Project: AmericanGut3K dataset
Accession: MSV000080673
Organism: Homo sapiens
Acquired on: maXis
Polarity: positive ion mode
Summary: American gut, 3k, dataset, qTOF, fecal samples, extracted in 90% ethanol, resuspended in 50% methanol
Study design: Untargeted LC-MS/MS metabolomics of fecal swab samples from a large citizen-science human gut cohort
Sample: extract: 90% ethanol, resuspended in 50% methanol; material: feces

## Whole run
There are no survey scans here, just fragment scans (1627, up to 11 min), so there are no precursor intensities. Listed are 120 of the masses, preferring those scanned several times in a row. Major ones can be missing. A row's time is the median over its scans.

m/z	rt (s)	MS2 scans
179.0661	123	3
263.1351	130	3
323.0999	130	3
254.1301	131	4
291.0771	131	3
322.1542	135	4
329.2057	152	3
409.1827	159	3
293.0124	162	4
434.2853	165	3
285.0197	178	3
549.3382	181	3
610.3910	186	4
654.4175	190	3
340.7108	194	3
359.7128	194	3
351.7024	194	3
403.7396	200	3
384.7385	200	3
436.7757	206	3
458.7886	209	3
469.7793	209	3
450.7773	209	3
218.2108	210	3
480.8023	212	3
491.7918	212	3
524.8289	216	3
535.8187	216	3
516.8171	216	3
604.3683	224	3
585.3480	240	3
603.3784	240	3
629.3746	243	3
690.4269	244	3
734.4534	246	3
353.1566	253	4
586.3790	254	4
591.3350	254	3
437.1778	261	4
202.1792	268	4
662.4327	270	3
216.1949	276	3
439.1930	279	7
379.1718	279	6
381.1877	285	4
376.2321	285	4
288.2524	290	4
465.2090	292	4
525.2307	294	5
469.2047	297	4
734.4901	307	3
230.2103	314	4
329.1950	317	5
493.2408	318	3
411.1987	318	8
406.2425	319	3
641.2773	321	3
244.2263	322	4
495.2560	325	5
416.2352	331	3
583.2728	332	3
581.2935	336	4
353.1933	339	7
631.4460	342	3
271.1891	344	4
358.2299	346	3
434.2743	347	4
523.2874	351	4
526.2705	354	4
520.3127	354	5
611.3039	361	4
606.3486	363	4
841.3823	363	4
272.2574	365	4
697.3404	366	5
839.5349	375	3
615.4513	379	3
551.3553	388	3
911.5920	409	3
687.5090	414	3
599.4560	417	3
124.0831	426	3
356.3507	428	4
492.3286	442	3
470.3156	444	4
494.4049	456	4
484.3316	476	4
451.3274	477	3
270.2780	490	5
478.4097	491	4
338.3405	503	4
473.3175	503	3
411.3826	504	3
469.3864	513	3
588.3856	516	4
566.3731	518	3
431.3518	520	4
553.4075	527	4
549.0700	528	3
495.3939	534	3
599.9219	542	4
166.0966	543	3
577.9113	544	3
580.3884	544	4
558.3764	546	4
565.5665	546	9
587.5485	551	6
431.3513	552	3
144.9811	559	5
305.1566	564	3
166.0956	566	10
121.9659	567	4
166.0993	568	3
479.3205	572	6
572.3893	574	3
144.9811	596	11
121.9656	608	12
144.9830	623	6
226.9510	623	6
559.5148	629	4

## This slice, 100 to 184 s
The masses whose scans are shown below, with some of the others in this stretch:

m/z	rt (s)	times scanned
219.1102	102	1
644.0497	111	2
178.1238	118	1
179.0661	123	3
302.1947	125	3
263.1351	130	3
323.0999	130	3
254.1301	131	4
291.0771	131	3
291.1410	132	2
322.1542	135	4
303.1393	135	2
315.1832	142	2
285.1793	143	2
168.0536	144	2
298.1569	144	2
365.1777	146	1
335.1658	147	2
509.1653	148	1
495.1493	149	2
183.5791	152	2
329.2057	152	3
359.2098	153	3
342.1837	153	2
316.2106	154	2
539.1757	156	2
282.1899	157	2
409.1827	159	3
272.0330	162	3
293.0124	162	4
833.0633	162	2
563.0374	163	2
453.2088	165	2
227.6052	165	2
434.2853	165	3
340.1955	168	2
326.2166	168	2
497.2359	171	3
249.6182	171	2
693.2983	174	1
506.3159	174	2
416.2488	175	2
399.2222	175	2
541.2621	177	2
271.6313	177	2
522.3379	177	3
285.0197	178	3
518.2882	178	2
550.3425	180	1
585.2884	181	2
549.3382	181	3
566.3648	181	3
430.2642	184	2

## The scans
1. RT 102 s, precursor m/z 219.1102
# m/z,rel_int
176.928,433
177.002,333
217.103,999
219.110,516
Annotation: Tentative composition C10H16N2NaO2+. This ion alone may not settle the call.

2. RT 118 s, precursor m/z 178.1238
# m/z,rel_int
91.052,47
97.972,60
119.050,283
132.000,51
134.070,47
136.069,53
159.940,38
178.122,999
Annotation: The ion is C11H16NO+. This scan alone may not settle the call.

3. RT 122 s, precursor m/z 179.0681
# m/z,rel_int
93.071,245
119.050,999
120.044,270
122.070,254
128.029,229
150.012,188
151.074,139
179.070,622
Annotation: Tentative composition C8H12NaO3+. Estimated probability 0.59.
Peak assignments:
- m/z 93.071 C7H9+ loss of CH3NaO3
- m/z 119.050 C8H7O+

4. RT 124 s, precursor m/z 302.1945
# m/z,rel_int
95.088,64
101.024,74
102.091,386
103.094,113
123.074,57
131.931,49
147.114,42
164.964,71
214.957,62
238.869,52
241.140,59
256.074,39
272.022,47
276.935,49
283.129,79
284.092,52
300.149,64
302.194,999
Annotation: The ion is C15H28NO5+. This scan alone may not settle the call.

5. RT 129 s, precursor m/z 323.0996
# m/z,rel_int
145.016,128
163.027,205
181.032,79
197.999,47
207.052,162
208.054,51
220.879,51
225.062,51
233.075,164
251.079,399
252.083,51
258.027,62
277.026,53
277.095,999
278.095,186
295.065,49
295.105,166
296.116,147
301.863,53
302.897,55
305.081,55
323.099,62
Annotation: Tentatively CC(C)(C)c1onc(OCP(=O)(O)O)c1CC(N)C(=O)O (C11H19N2O7P, [M+H]+). This scan alone may not settle the call. Estimated probability 0.59.
Peak assignments:
- m/z 163.027 C4H8N2O3P+ loss of C7H12O4
- m/z 207.052 C6H12N2O4P+ loss of C5H8O3
- m/z 251.079 C8H16N2O5P+ loss of C3H4O2
- m/z 277.095 C10H18N2O5P+ loss of CH2O2
- m/z 295.105 C10H20N2O6P+ loss of CO
- m/z 323.099 precursor
Possible structures for C11H19N2O7P [M+H]+ (probability):
- CC(C)(C)c1onc(OCP(=O)(O)O)c1CC(N)C(=O)O 0.59
- other 0.41

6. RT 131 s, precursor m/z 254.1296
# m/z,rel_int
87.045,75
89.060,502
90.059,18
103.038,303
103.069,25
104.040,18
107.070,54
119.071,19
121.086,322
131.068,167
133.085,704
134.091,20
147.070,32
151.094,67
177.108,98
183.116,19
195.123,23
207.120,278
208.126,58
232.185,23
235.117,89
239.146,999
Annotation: No confident formula. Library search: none.

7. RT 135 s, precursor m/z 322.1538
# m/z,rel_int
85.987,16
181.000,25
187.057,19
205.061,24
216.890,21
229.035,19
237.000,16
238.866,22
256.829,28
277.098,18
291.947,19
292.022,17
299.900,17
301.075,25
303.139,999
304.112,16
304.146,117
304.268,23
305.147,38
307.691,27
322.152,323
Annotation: Tentative composition C19H20N3O2+. This scan alone may not settle the call.

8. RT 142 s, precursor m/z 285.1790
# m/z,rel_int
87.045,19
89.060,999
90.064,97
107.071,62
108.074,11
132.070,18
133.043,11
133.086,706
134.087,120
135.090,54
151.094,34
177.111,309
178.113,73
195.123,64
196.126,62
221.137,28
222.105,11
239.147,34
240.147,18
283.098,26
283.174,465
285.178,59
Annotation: By mass alone: 107.071 C4H11O3+, 89.060 C4H9O2+. Commonly read as 89.060 (polyethylene glycol unit), though other structures fit. No confident formula. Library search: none.

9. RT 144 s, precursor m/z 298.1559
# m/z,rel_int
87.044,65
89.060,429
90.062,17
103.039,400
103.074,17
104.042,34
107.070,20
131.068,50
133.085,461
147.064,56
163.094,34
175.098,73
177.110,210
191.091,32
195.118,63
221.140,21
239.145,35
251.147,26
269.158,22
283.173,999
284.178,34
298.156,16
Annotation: By mass alone: 89.060 C4H9O2+, 87.044 C4H7O2+. Commonly read as 89.060 (polyethylene glycol unit), though other structures fit. No confident formula. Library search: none.

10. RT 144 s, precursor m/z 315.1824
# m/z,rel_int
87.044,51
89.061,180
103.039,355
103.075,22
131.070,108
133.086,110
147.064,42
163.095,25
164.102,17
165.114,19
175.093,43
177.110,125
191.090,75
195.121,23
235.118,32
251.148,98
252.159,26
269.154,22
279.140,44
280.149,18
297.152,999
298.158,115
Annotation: Likely magnesium adduct ion: MgC15H31O3S+. Estimated probability 0.50.

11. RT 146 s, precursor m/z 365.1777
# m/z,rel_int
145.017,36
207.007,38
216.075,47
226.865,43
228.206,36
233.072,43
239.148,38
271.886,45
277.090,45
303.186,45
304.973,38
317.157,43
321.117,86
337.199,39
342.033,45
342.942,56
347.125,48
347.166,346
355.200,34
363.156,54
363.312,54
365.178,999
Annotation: Tentative composition C21H22FN4O+. This scan alone may not settle the call.

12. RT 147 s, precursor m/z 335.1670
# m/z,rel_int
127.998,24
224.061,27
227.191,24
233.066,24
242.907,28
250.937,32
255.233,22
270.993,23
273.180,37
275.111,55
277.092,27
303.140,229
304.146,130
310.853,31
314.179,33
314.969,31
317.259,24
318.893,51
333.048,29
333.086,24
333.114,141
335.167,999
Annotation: Neutral losses: CH4O to 303.140. No confident formula. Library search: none.

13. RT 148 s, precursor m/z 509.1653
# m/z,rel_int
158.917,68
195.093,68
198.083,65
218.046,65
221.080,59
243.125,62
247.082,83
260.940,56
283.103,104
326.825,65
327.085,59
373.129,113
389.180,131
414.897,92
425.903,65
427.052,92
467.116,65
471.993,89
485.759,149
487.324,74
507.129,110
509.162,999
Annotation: Tentative composition C22H30NaO12+. This scan alone may not settle the call.

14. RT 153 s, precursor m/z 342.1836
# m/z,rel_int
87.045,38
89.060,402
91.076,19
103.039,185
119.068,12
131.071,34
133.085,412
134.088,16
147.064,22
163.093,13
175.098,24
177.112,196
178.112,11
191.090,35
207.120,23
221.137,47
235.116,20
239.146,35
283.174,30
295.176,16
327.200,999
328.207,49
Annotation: Likely magnesium adduct ion: MgC18H28N3S+. Estimated probability 0.64.

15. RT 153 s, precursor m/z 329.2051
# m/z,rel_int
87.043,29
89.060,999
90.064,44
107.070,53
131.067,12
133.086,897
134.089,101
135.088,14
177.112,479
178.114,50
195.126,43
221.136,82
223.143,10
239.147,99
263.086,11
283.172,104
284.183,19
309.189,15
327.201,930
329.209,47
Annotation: By mass alone: 107.070 C4H11O3+, 89.060 C4H9O2+. Commonly read as 89.060 (polyethylene glycol unit), though other structures fit. No confident formula. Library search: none.

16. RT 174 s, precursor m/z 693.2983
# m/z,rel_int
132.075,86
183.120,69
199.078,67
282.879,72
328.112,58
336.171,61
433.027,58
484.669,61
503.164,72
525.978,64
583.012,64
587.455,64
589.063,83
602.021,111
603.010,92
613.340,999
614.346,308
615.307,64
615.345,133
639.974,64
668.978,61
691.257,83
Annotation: Neutral losses: SO3 to 613.340. No confident formula. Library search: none.

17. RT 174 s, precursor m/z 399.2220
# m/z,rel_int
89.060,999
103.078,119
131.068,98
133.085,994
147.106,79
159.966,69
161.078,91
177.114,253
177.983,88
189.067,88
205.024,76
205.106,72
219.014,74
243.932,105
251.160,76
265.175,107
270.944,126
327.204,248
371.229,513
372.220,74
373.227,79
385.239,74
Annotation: Ion C17H35O10+, likely [M+H]+ of C17H34O10; structure open. Estimated probability 0.74.
Peak assignments:
- m/z 89.060 C4H9O2+
- m/z 205.106 C9H17O5+ loss of C8H18O5
- m/z 371.229 C16H35O9+ loss of CO
Possible structures for C17H34O10 [M+H]+ (probability):
- O=C(O)CCOCCOCCOCCOCCOCCOCCOCCO 0.45
- COC(=O)COCCOCCOCCOCCOCCOCCOCCO 0.03
- other 0.52

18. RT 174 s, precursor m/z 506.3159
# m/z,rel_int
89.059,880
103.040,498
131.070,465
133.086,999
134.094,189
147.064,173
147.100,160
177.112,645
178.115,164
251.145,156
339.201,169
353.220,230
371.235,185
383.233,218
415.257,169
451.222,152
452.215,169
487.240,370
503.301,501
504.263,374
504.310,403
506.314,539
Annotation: Ion C21H48NO12+, likely [M+NH4]+ of C21H44O12; structure open.

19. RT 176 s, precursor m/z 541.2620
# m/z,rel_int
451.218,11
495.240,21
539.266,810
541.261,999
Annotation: Tentative composition C22H46KO12+. This scan alone may not settle the call.

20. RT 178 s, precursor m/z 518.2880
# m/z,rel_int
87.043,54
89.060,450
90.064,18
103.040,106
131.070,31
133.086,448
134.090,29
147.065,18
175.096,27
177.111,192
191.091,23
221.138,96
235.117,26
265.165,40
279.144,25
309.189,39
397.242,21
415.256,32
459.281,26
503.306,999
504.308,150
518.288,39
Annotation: By mass alone: 103.040 C4H7O3+, 89.060 C4H9O2+, 87.043 C4H7O2+. Commonly read as 89.060 (polyethylene glycol unit), though other structures fit. No confident formula. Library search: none.

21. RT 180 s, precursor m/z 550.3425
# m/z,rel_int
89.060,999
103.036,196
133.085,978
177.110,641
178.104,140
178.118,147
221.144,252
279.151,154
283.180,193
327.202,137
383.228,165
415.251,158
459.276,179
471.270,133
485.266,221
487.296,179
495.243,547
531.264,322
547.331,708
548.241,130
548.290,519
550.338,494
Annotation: Tentative composition C23H52NO13+. This scan alone may not settle the call.

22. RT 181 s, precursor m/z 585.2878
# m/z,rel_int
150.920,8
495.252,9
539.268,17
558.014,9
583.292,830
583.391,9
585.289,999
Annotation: Tentative composition C24H50KO13+. This scan alone may not settle the call.

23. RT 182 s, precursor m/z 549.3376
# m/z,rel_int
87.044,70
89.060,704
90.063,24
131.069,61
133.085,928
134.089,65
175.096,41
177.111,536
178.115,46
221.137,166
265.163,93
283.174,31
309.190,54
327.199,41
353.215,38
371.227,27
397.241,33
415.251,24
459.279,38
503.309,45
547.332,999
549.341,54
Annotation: By mass alone: 89.060 C4H9O2+, 87.044 C4H7O2+. Commonly read as 89.060 (polyethylene glycol unit), though other structures fit. No confident formula. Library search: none.

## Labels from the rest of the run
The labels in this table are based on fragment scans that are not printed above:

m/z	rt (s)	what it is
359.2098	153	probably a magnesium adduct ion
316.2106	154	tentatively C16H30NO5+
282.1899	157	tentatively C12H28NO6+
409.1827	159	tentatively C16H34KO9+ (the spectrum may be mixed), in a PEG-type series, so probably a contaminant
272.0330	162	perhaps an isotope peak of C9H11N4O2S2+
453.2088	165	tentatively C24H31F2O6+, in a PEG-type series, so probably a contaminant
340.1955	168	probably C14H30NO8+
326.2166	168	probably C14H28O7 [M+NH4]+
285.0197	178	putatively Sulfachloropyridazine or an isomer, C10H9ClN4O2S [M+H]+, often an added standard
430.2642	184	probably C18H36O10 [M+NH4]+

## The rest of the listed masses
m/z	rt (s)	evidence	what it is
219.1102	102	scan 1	tentatively C10H16N2NaO2+
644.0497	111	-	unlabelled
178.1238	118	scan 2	probably C11H16NO+
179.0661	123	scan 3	tentatively C8H12NaO3+
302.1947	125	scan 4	probably C15H28NO5+
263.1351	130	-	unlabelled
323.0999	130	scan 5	tentatively CC(C)(C)c1onc(OCP(=O)(O)O)c1CC(N)C(=O)O, C11H19N2O7P [M+H]+
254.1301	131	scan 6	unlabelled
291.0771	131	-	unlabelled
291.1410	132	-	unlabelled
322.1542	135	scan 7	tentatively C19H20N3O2+
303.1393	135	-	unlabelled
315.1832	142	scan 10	probably a magnesium adduct ion
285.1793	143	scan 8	unlabelled
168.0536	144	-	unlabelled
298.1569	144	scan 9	unlabelled
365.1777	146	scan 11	tentatively C21H22FN4O+
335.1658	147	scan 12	unlabelled
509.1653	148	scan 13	tentatively C22H30NaO12+
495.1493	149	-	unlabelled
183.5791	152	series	probably a PEG-type polymer or detergent, one of a series 44.026 Da apart in neutral mass
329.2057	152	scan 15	unlabelled
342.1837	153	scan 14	probably a magnesium adduct ion
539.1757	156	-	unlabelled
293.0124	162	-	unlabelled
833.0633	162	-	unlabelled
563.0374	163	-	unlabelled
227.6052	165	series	probably a PEG-type polymer or detergent, one of a series 44.026 Da apart in neutral mass
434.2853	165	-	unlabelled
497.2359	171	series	probably a PEG-type polymer or detergent, one of a series 44.026 Da apart in neutral mass
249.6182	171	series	probably a PEG-type polymer or detergent, one of a series 44.026 Da apart in neutral mass
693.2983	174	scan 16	unlabelled
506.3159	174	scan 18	probably C21H44O12 [M+NH4]+
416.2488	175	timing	probably [M+NH4]+ of the molecule that gives 399.2222 (C17H34O10)
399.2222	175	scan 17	probably C17H34O10 [M+H]+
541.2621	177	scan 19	tentatively C22H46KO12+, in a PEG-type series, so probably a contaminant
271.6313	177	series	probably a PEG-type polymer or detergent, one of a series 44.026 Da apart in neutral mass
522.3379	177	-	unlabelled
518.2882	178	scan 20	unlabelled
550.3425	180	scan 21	tentatively C23H52NO13+
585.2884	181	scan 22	tentatively C24H50KO13+, in a PEG-type series, so probably a contaminant
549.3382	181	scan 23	unlabelled
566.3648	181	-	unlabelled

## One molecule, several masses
- At 175 s, 2 masses probably come from one molecule, C17H34O10: 399.2222 [M+H]+ and 416.2488 [M+NH4]+.